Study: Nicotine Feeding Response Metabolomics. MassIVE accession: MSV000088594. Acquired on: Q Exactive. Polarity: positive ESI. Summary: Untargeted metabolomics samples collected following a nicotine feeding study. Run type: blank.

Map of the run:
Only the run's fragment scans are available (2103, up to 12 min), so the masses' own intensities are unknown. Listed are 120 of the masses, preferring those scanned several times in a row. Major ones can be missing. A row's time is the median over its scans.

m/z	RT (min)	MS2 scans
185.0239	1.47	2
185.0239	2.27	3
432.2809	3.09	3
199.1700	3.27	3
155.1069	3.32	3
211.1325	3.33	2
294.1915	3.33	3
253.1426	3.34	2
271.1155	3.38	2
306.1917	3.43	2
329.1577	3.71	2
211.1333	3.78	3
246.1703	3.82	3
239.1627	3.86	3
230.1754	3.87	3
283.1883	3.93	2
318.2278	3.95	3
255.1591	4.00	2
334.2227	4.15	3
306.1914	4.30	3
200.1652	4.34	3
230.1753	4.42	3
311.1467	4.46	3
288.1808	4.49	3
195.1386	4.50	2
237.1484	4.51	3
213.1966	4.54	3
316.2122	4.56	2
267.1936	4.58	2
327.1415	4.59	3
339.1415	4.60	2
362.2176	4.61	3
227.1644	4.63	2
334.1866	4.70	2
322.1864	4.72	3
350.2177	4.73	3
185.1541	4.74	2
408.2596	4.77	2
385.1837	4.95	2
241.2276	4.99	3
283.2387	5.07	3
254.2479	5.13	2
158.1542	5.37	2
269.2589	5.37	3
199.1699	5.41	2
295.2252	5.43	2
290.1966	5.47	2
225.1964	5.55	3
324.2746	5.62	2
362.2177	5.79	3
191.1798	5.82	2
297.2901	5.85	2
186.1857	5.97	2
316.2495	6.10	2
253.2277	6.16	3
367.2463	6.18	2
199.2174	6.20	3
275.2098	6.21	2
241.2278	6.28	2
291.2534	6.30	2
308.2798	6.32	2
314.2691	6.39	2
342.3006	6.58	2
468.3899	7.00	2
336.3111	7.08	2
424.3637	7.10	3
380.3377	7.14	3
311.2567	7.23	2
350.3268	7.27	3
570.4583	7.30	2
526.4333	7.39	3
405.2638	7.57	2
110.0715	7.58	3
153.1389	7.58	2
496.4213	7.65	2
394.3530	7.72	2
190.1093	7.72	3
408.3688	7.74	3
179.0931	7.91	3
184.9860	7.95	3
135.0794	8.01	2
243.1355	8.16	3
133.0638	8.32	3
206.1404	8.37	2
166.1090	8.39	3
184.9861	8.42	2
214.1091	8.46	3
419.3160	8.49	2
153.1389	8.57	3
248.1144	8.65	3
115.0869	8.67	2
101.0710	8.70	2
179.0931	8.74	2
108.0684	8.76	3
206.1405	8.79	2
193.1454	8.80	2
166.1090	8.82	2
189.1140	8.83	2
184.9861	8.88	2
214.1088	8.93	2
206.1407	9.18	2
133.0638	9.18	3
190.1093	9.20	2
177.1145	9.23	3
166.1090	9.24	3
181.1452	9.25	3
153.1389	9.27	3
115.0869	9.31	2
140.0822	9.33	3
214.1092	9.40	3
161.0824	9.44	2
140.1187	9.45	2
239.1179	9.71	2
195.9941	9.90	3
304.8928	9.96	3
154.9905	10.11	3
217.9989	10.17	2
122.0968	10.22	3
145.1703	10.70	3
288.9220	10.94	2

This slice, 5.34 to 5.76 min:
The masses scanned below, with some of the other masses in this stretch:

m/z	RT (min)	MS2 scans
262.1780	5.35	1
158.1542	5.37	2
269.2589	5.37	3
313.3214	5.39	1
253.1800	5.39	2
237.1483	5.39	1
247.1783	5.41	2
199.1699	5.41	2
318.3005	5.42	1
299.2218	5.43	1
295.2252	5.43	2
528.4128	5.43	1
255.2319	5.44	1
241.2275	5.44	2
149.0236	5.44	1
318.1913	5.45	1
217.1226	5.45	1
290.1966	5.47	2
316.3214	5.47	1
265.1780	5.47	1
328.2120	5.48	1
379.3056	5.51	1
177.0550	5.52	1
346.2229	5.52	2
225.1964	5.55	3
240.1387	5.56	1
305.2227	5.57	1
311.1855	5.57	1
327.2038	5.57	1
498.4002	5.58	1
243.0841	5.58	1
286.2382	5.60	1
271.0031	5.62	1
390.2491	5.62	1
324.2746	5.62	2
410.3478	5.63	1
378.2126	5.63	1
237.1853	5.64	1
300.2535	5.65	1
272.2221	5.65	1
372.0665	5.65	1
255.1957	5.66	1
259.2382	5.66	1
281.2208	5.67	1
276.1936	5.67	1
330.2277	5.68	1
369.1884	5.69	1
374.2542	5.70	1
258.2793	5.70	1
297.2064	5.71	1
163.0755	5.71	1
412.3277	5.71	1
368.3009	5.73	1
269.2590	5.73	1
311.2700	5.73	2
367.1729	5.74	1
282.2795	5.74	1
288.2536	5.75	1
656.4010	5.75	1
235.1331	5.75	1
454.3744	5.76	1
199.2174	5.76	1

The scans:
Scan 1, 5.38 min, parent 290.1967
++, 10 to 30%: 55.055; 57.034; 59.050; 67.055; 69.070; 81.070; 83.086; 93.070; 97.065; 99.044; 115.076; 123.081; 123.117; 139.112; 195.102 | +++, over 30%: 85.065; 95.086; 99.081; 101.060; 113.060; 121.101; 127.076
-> Composition C14H28NO5+; not identified further. (p = 1.00).
Peak formulas, by exact mass: 55.055 C4H7+; 57.034 C3H5O+; 59.050 C3H7O+; 67.055 C5H7+; 69.070 C5H9+; 81.070 C6H9+; 83.086 C6H11+; 85.065 C5H9O+; 93.070 C7H9+; 95.086 C7H11+; 97.065 C6H9O+; 99.044 C5H7O2+; 99.081 C6H11O+; 101.060 C5H9O2+; 113.060 C6H9O2+; 115.076 C6H11O2+; 121.101 C9H13+; 123.081 C8H11O+; 123.117 C9H15+; 127.076 C7H11O2+; 139.112 C9H15O+; 195.102 C11H15O3+

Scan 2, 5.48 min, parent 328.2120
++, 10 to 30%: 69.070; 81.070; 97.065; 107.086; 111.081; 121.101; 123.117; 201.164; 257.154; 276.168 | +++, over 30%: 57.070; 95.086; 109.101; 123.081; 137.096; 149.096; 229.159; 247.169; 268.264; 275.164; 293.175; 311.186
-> Ion C17H30NO5+, likely [M+NH4]+ of C17H26O5; structure open. (p = 0.97).
Peak formulas, by exact mass: 57.070 C4H9+; 69.070 C5H9+; 81.070 C6H9+; 95.086 C7H11+; 97.065 C6H9O+; 107.086 C8H11+; 109.101 C8H13+; 111.081 C7H11O+; 121.101 C9H13+; 123.081 C8H11O+; 123.117 C9H15+; 137.096 C9H13O+; 149.096 C10H13O+; 201.164 C15H21+; 229.159 C16H21O+; 247.169 C16H23O2+; 257.154 C17H21O2+; 275.164 C17H23O3+ (2 H2O + NH3 lost); 293.175 C17H25O4+ (H2O + NH3 lost); 311.186 C17H27O5+ (NH3 lost)

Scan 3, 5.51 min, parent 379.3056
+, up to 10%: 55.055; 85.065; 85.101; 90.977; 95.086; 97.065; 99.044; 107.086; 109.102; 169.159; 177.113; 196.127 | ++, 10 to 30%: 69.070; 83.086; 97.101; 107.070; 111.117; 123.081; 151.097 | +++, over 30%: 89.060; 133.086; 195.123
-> Ion C20H43O6+, likely [M+H]+ of C20H42O6; structure open. (p = 0.99).
Possible structures for C20H42O6 [M+H]+ (probability): OCCCCCCCCCCCCOCCOCCOCCOCCO, p=0.24; something else, p=0.76
Peak formulas, by exact mass: 55.055 C4H7+; 69.070 C5H9+; 83.086 C6H11+; 85.065 C5H9O+; 85.101 C6H13+; 89.060 C4H9O2+; 95.086 C7H11+; 97.065 C6H9O+; 97.101 C7H13+; 99.044 C5H7O2+; 107.070 C4H11O3+; 107.086 C8H11+; 109.102 C8H13+; 111.117 C8H15+; 123.081 C8H11O+; 133.086 C6H13O3+; 151.097 C6H15O4+; 169.159 C11H21O+; 177.113 C8H17O4+; 195.123 C8H19O5+

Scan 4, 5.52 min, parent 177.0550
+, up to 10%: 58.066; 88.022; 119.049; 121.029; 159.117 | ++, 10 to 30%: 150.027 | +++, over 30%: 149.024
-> Composition C10H9O3+; not identified further. May be an in-source fragment. (p = 0.96).
Peak formulas, by exact mass: 119.049 C8H7O+ (C2H2O2 lost); 149.024 C8H5O3+ (C2H4 lost)

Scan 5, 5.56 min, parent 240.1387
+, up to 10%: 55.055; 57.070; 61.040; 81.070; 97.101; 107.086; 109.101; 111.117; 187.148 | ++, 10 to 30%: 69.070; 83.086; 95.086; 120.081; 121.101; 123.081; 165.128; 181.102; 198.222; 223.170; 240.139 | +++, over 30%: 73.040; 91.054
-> Ion C16H18NO+, likely [M+H]+ of C16H17NO; structure open. (p = 0.95).
Possible structures for C16H17NO [M+H]+ (probability): N,N-dibenzylacetamide, CC(=O)N(Cc1ccccc1)Cc1ccccc1, p=0.46; something else, p=0.54
Peak formulas, by exact mass: 55.055 C4H7+; 57.070 C4H9+; 69.070 C5H9+; 81.070 C6H9+; 83.086 C6H11+; 91.054 C7H7+; 95.086 C7H11+; 97.101 C7H13+; 107.086 C8H11+; 109.101 C8H13+; 120.081 C8H10N+; 121.101 C9H13+; 123.081 C8H11O+; 181.102 C14H13+ (C2H5NO lost); 240.139 C16H18NO+ (precursor)

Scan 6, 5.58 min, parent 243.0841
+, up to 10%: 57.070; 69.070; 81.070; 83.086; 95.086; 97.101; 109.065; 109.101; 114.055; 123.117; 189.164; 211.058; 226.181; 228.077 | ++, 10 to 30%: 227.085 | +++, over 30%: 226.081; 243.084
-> Tentative formulas, best first: C15H15OS+, score 0.69; C9H16NaO6+, score 0.12. Assuming C15H15OS+: fragment formulas: 211.058 C14H11S+, 95.086 C7H11+.

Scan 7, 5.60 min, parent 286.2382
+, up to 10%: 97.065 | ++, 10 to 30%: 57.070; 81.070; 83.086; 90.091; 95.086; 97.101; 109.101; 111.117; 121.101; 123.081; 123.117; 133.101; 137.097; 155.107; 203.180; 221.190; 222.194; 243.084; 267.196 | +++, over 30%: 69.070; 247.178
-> Tentative composition C16H32NO3+. (p = 0.58).
Peak formulas, by exact mass: 57.070 C4H9+; 69.070 C5H9+; 81.070 C6H9+; 83.086 C6H11+; 90.091 C4H12NO+; 95.086 C7H11+; 97.065 C6H9O+; 97.101 C7H13+; 109.101 C8H13+; 111.117 C8H15+; 121.101 C9H13+; 123.081 C8H11O+; 123.117 C9H15+; 133.101 C10H13+; 137.097 C9H13O+; 155.107 C9H15O2+; 203.180 C15H23+; 221.190 C15H25O+

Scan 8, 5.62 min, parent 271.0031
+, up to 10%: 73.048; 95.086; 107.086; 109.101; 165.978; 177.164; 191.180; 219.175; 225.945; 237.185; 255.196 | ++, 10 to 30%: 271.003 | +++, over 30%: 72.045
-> Ion C10H11N2OS3+, likely [M+H]+ of C10H10N2OS3; structure open. (p = 0.90).
Possible structures for C10H10N2OS3 [M+H]+ (probability): CN(C)C(=O)SSc1nc2ccccc2s1 (in silico), p=0.20; something else, p=0.80
Peak formulas, by exact mass: 72.045 C3H6NO+; 271.003 C10H11N2OS3+ (precursor)

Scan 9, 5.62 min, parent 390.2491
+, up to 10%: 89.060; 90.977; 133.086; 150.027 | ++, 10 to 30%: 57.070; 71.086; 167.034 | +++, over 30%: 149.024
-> By mass alone: 89.060 C4H9O2+, 71.086 C5H11+, 57.070 C4H9+.

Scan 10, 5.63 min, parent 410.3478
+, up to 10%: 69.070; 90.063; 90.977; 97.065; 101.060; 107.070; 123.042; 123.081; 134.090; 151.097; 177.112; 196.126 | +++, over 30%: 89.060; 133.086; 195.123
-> Ion C21H48NO6+, likely [M+NH4]+ of C21H44O6; structure open. (p = 0.82).
Peak formulas, by exact mass: 107.070 C4H11O3+; 123.081 C8H11O+; 151.097 C6H15O4+; 195.123 C8H19O5+

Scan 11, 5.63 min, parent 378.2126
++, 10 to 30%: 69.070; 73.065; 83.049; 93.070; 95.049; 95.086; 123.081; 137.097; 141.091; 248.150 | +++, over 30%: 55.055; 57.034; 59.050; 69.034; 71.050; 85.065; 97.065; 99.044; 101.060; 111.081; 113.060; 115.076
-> Composition C17H32NO8+; not identified further. (p = 0.91).
Possible structures for C17H28O8 [M+NH4]+ (probability): C(OCC(COCC1CO1)(COCC1CO1)COCC1CO1)C1CO1, p=0.23; something else, p=0.77
Peak formulas, by exact mass: 55.055 C4H7+; 57.034 C3H5O+; 59.050 C3H7O+; 69.034 C4H5O+; 69.070 C5H9+; 71.050 C4H7O+; 73.065 C4H9O+; 83.049 C5H7O+; 85.065 C5H9O+; 93.070 C7H9+; 95.049 C6H7O+; 95.086 C7H11+; 97.065 C6H9O+; 99.044 C5H7O2+; 101.060 C5H9O2+; 111.081 C7H11O+; 113.060 C6H9O2+; 115.076 C6H11O2+; 123.081 C8H11O+; 137.097 C9H13O+; 141.091 C8H13O2+; 248.150 C11H22NO5+

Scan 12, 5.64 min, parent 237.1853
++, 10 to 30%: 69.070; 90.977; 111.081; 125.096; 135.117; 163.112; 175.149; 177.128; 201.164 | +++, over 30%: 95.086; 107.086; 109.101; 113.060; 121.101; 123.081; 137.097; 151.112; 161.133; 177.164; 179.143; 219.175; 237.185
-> Composition C15H25O2+; not identified further. (p = 1.00).
Peak formulas, by exact mass: 69.070 C5H9+; 95.086 C7H11+; 107.086 C8H11+; 109.101 C8H13+; 111.081 C7H11O+; 113.060 C6H9O2+; 121.101 C9H13+; 123.081 C8H11O+; 125.096 C8H13O+; 135.117 C10H15+; 137.097 C9H13O+; 151.112 C10H15O+ (C5H10O lost); 161.133 C12H17+ (C3H8O2 lost); 163.112 C11H15O+ (C4H10O lost); 175.149 C13H19+ (C2H6O2 lost); 177.128 C12H17O+ (C3H8O lost); 177.164 C13H21+ (C2H4O2 lost); 179.143 C12H19O+ (C3H6O lost); 201.164 C15H21+ (2 H2O lost); 219.175 C15H23O+ (H2O lost); 237.185 C15H25O2+ (precursor)

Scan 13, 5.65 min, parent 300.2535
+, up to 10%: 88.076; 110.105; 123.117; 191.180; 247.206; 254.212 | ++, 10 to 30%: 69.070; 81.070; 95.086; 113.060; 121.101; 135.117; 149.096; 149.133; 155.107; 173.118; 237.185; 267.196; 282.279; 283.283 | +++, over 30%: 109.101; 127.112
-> Ion C17H34NO3+, likely [M+NH4]+ of C17H30O3; structure open. (p = 0.81).
Peak formulas, by exact mass: 69.070 C5H9+; 81.070 C6H9+; 95.086 C7H11+; 109.101 C8H13+; 113.060 C6H9O2+; 121.101 C9H13+; 123.117 C9H15+; 127.112 C8H15O+; 135.117 C10H15+; 149.096 C10H13O+; 149.133 C11H17+; 155.107 C9H15O2+; 173.118 C9H17O3+; 191.180 C14H23+; 237.185 C15H25O2+; 247.206 C17H27O+ (2 H2O + NH3 lost); 254.212 C15H28NO2+ (C2H6O lost)

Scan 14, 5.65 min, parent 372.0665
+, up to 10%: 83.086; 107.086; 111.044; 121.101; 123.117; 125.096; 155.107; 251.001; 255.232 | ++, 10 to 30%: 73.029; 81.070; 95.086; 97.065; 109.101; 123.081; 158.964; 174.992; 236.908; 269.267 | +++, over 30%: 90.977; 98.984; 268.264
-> By mass alone: 155.107 C9H15O2+, 125.096 C8H13O+, 123.117 C9H15+, 123.081 C8H11O+, 121.101 C9H13+, 109.101 C8H13+, 107.086 C8H11+, 97.065 C6H9O+, 95.086 C7H11+, 83.086 C6H11+, 81.070 C6H9+, 73.029 C3H5O2+.

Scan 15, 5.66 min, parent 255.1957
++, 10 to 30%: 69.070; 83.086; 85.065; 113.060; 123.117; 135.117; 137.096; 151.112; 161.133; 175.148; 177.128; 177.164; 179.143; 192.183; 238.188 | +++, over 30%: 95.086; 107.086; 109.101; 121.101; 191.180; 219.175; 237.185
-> Composition C15H27O3+; not identified further. (p = 1.00).
Peak formulas, by exact mass: 69.070 C5H9+; 83.086 C6H11+; 85.065 C5H9O+; 95.086 C7H11+; 107.086 C8H11+; 109.101 C8H13+; 113.060 C6H9O2+; 121.101 C9H13+; 123.117 C9H15+; 135.117 C10H15+; 137.096 C9H13O+; 151.112 C10H15O+; 161.133 C12H17+; 175.148 C13H19+; 177.128 C12H17O+; 177.164 C13H21+ (C2H6O3 lost); 179.143 C12H19O+ (C3H8O2 lost); 191.180 C14H23+ (CH2O2 + H2O lost); 219.175 C15H23O+ (2 H2O lost); 237.185 C15H25O2+ (H2O lost)

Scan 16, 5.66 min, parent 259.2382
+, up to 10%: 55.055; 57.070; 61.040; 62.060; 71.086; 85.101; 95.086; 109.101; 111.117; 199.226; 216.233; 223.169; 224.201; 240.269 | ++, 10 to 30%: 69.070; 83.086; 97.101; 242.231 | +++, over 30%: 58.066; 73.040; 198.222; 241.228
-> Ion C14H31N2O2+, likely [M+H]+ of C14H30N2O2; structure open. (p = 0.98).
Peak formulas, by exact mass: 55.055 C4H7+; 57.070 C4H9+; 58.066 C3H8N+; 62.060 C2H8NO+; 69.070 C5H9+; 71.086 C5H11+; 73.040 C2H5N2O+; 83.086 C6H11+; 95.086 C7H11+; 97.101 C7H13+; 111.117 C8H15+; 198.222 C13H28N+ (CH3NO2 lost); 241.228 C14H29N2O+ (H2O lost)

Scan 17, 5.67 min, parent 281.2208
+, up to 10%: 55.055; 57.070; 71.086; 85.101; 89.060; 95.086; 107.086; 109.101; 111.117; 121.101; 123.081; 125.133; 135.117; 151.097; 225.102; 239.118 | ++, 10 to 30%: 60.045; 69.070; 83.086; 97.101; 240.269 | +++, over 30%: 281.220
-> Elutes with scan 16, and the two masses fit one molecule, C14H30N2O2, as [M+H]+ there and [M+Na]+ here. So this ion is probably C14H30N2NaO2+.
Peak formulas, by exact mass: 55.055 C4H7+; 57.070 C4H9+; 60.045 C2H6NO+; 69.070 C5H9+; 71.086 C5H11+; 83.086 C6H11+; 85.101 C6H13+; 95.086 C7H11+; 97.101 C7H13+; 107.086 C8H11+; 109.101 C8H13+; 111.117 C8H15+; 121.101 C9H13+; 123.081 C8H11O+; 125.133 C9H17+; 135.117 C10H15+; 281.220 C14H30N2NaO2+ (precursor)

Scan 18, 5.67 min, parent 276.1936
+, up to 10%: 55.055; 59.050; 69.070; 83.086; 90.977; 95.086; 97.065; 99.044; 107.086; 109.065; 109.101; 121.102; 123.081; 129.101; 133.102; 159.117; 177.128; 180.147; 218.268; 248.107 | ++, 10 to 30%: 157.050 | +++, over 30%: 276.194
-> By mass alone: 123.081 C8H11O+, 121.102 C9H13+, 109.101 C8H13+, 109.065 C7H9O+, 107.086 C8H11+, 99.044 C5H7O2+, 97.065 C6H9O+, 95.086 C7H11+, 83.086 C6H11+, 69.070 C5H9+, 59.050 C3H7O+, 55.055 C4H7+.

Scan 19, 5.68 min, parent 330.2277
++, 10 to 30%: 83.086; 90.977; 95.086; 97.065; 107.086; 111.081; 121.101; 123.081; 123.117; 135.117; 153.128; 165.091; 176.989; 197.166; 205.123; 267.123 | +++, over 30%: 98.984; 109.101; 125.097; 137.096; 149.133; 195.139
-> Ion C17H32NO5+, likely [M+NH4]+ of C17H28O5; structure open. (p = 0.90).
Peak formulas, by exact mass: 83.086 C6H11+; 95.086 C7H11+; 97.065 C6H9O+; 107.086 C8H11+; 109.101 C8H13+; 111.081 C7H11O+; 121.101 C9H13+; 123.081 C8H11O+; 123.117 C9H15+; 125.097 C8H13O+; 135.117 C10H15+; 137.096 C9H13O+; 149.133 C11H17+; 153.128 C10H17O+; 165.091 C10H13O2+; 195.139 C12H19O2+

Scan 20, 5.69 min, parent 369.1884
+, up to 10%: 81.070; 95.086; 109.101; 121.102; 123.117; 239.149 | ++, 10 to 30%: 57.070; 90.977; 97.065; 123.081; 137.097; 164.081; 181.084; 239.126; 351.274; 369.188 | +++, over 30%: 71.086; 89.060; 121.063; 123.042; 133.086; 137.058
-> Tentative composition C17H30NaO7+. This spectrum alone may not be enough to confirm it. (p = 0.57).
Peak formulas, by exact mass: 57.070 C4H9+; 71.086 C5H11+; 81.070 C6H9+; 89.060 C4H9O2+; 95.086 C7H11+; 97.065 C6H9O+; 109.101 C8H13+; 121.063 C6H10NaO+; 121.102 C9H13+; 123.042 C5H8NaO2+; 123.081 C8H11O+; 123.117 C9H15+; 133.086 C6H13O3+; 137.058 C6H10NaO2+; 137.097 C9H13O+; 181.084 C8H14NaO3+; 239.126 C11H20NaO4+; 239.149 C10H23O6+; 369.188 C17H30NaO7+ (precursor)

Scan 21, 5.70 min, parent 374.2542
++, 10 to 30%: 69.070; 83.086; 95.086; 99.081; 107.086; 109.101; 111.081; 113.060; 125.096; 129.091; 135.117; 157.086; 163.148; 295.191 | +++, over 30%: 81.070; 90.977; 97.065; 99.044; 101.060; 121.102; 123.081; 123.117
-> Ion C19H36NO6+, likely [M+NH4]+ of C19H32O6; structure open. (p = 0.92).
Peak formulas, by exact mass: 69.070 C5H9+; 81.070 C6H9+; 83.086 C6H11+; 95.086 C7H11+; 97.065 C6H9O+; 99.044 C5H7O2+; 99.081 C6H11O+; 101.060 C5H9O2+; 107.086 C8H11+; 109.101 C8H13+; 111.081 C7H11O+; 113.060 C6H9O2+; 121.102 C9H13+; 123.081 C8H11O+; 123.117 C9H15+; 125.096 C8H13O+; 129.091 C7H13O2+; 135.117 C10H15+; 157.086 C8H13O3+; 163.148 C12H19+; 295.191 C17H27O4+

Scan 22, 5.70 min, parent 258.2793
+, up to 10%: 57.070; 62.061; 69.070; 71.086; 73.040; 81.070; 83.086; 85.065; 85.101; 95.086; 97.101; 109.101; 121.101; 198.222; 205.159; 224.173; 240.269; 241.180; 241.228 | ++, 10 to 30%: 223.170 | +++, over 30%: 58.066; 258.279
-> Composition C16H36NO+; not identified further. (p = 0.90).
Peak formulas, by exact mass: 57.070 C4H9+; 58.066 C3H8N+; 62.061 C2H8NO+; 69.070 C5H9+; 71.086 C5H11+; 81.070 C6H9+; 83.086 C6H11+; 85.065 C5H9O+; 85.101 C6H13+; 95.086 C7H11+; 97.101 C7H13+; 109.101 C8H13+; 198.222 C13H28N+ (C3H8O lost); 240.269 C16H34N+ (H2O lost); 258.279 C16H36NO+ (precursor)

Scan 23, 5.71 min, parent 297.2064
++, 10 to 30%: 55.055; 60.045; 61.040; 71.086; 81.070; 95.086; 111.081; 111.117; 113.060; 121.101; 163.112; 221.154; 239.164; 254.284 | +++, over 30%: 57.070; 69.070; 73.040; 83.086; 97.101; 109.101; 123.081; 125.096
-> Tentative composition C17H29O4+. This spectrum alone may not be enough to confirm it. (p = 0.65).
Peak formulas, by exact mass: 55.055 C4H7+; 57.070 C4H9+; 69.070 C5H9+; 71.086 C5H11+; 81.070 C6H9+; 83.086 C6H11+; 95.086 C7H11+; 97.101 C7H13+; 109.101 C8H13+; 111.081 C7H11O+; 111.117 C8H15+; 113.060 C6H9O2+; 121.101 C9H13+; 123.081 C8H11O+; 125.096 C8H13O+; 163.112 C11H15O+; 221.154 C14H21O2+ (C3H8O2 lost); 239.164 C14H23O3+ (C3H6O lost)

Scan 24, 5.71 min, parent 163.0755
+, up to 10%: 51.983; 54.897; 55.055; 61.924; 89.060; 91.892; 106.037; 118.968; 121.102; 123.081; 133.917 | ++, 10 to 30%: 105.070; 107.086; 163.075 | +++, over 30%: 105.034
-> Ion C10H11O2+, likely [M+H]+ of C10H10O2; structure open. (p = 0.91).
Possible structures for C10H10O2 [M+H]+ (probability): Benzoylacetone, CC(=O)CC(=O)c1ccccc1, p=0.32; 1-hexa-1,3,5-triynoxybutan-2-ol, C#CC#CC#COCC(O)CC, p=0.15; 3-oxatricyclo[5.2.1.01,5]dec-8-en-2-ylidenemethanone, O=C=C1OCC2CC3C=CC12C3, p=0.15; Allyl benzoate, C=CCOC(=O)c1ccccc1, p=0.08; something else, p=0.30
Peak formulas, by exact mass: 55.055 C4H7+; 105.034 C7H5O+ (C3H6O lost); 105.070 C8H9+ (C2H2O2 lost); 107.086 C8H11+ (C2O2 lost); 163.075 C10H11O2+ (precursor)

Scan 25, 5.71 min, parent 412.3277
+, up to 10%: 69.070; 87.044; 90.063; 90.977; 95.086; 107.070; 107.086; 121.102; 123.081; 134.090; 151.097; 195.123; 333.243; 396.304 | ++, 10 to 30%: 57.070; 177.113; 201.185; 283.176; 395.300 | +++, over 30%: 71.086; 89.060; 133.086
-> Ion C20H46NO7+, likely [M+NH4]+ of C20H42O7; structure open. (p = 0.96).
Possible structures for C20H42O7 [M+NH4]+ (probability): CCCCCCCCOCCOCCOCCOCCOCCOCCO, p=0.38; CCCCC(CC)COCCOCCOCCOCCOCCOCCO, p=0.04; something else, p=0.58
Peak formulas, by exact mass: 57.070 C4H9+; 69.070 C5H9+; 71.086 C5H11+; 87.044 C4H7O2+; 89.060 C4H9O2+; 95.086 C7H11+; 107.070 C4H11O3+; 107.086 C8H11+; 121.102 C9H13+; 123.081 C8H11O+; 133.086 C6H13O3+; 151.097 C6H15O4+; 177.113 C8H17O4+; 195.123 C8H19O5+; 201.185 C12H25O2+; 283.176 C12H27O7+; 395.300 C20H43O7+ (NH3 lost)

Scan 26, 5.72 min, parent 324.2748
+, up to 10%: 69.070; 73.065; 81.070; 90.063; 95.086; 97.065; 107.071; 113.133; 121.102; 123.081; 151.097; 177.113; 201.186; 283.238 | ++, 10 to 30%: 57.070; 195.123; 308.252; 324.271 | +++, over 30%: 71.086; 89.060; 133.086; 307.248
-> [M+NH4]+ of C16H34O5; best candidate, uncertain: CCCCCCCCOCCOCCOCCOCCO. (p = 0.63).
Possible structures for C16H34O5 [M+NH4]+ (probability): CCCCCCCCOCCOCCOCCOCCO, p=0.63; something else, p=0.37
Peak formulas, by exact mass: 57.070 C4H9+; 69.070 C5H9+; 71.086 C5H11+; 73.065 C4H9O+; 81.070 C6H9+; 89.060 C4H9O2+; 95.086 C7H11+; 97.065 C6H9O+; 107.071 C4H11O3+; 121.102 C9H13+; 123.081 C8H11O+; 133.086 C6H13O3+; 151.097 C6H15O4+; 177.113 C8H17O4+; 195.123 C8H19O5+; 307.248 C16H35O5+ (NH3 lost)

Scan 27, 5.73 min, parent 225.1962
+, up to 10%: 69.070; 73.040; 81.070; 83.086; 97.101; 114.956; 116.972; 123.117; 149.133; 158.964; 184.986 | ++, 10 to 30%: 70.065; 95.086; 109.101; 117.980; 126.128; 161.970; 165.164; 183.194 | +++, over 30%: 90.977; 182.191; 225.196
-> Tentative composition C13H25N2O+. This spectrum alone may not be enough to confirm it. (p = 0.79).
Peak formulas, by exact mass: 69.070 C5H9+; 70.065 C4H8N+; 73.040 C2H5N2O+; 81.070 C6H9+; 83.086 C6H11+; 95.086 C7H11+; 97.101 C7H13+; 109.101 C8H13+; 123.117 C9H15+; 126.128 C8H16N+ (C5H9NO lost); 149.133 C11H17+ (C2H8N2O lost); 165.164 C12H21+ (CH4N2O lost); 182.191 C12H24N+ (HNCO lost); 225.196 C13H25N2O+ (precursor)

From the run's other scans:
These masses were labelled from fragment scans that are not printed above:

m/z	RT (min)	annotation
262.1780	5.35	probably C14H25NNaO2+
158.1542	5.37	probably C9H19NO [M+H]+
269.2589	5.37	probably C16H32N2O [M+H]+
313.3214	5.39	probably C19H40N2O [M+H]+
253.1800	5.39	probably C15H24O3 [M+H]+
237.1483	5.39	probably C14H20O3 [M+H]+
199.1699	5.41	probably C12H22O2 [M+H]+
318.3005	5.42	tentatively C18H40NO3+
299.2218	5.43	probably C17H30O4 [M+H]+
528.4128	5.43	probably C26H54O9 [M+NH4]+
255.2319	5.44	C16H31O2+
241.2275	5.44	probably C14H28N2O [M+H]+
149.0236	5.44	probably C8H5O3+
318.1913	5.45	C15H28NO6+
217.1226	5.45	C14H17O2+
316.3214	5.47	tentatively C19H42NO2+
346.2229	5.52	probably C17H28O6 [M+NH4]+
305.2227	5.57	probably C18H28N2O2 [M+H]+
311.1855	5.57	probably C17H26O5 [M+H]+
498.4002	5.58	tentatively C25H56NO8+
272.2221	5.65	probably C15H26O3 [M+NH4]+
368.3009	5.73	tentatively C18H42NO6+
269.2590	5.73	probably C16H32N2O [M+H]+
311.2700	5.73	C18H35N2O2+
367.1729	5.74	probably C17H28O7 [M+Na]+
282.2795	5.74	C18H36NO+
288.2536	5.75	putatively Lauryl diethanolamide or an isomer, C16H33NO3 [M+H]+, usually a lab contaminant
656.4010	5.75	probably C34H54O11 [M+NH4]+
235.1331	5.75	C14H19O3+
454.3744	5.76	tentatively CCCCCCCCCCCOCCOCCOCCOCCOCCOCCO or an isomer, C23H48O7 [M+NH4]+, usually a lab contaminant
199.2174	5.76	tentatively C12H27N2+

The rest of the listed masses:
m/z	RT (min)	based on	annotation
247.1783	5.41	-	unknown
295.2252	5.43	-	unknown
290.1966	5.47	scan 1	C14H28NO5+
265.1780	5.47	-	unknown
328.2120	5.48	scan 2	probably C17H26O5 [M+NH4]+
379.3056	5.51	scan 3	probably C20H42O6 [M+H]+
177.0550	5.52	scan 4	C10H9O3+
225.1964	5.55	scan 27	tentatively C13H25N2O+
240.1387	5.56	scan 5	probably C16H17NO [M+H]+
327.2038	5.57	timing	probably [M+Na]+ of the molecule that gives 305.2227 (C18H28N2O2)
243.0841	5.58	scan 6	unknown
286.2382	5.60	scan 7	tentatively C16H32NO3+
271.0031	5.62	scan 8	probably C10H10N2OS3 [M+H]+
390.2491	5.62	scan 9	unknown
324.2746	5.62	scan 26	tentatively CCCCCCCCOCCOCCOCCOCCO, C16H34O5 [M+NH4]+, usually a lab contaminant
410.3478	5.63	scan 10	probably C21H44O6 [M+NH4]+
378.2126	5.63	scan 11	C17H32NO8+
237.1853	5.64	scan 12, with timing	probably [M+H-H2O]+ of the molecule that gives 272.2221 (C15H26O3)
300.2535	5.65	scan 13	probably C17H30O3 [M+NH4]+
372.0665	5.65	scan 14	unknown
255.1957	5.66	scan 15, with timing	probably [M+H]+ of the molecule that gives 272.2221 (C15H26O3)
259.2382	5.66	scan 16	probably C14H30N2O2 [M+H]+
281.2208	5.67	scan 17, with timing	probably [M+Na]+ of the molecule that gives 259.2382 (C14H30N2O2)
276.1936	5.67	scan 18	unknown
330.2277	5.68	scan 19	probably C17H28O5 [M+NH4]+
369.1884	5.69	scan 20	tentatively C17H30NaO7+
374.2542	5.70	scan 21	probably C19H32O6 [M+NH4]+
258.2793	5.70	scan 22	C16H36NO+
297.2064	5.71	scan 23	tentatively C17H29O4+
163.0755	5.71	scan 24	probably C10H10O2 [M+H]+
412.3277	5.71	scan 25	probably C20H42O7 [M+NH4]+

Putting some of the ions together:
- At 5.57 min, 2 masses probably come from one molecule, C18H28N2O2: 305.2227 [M+H]+ and 327.2038 [M+Na]+.
- At 5.65 min, 3 masses probably come from one molecule, C15H26O3: 272.2221 [M+NH4]+, 255.1957 [M+H]+ and 237.1853 [M+H-H2O]+.
- At 5.66 min, 2 masses probably come from one molecule, C14H30N2O2: 259.2382 [M+H]+ and 281.2208 [M+Na]+.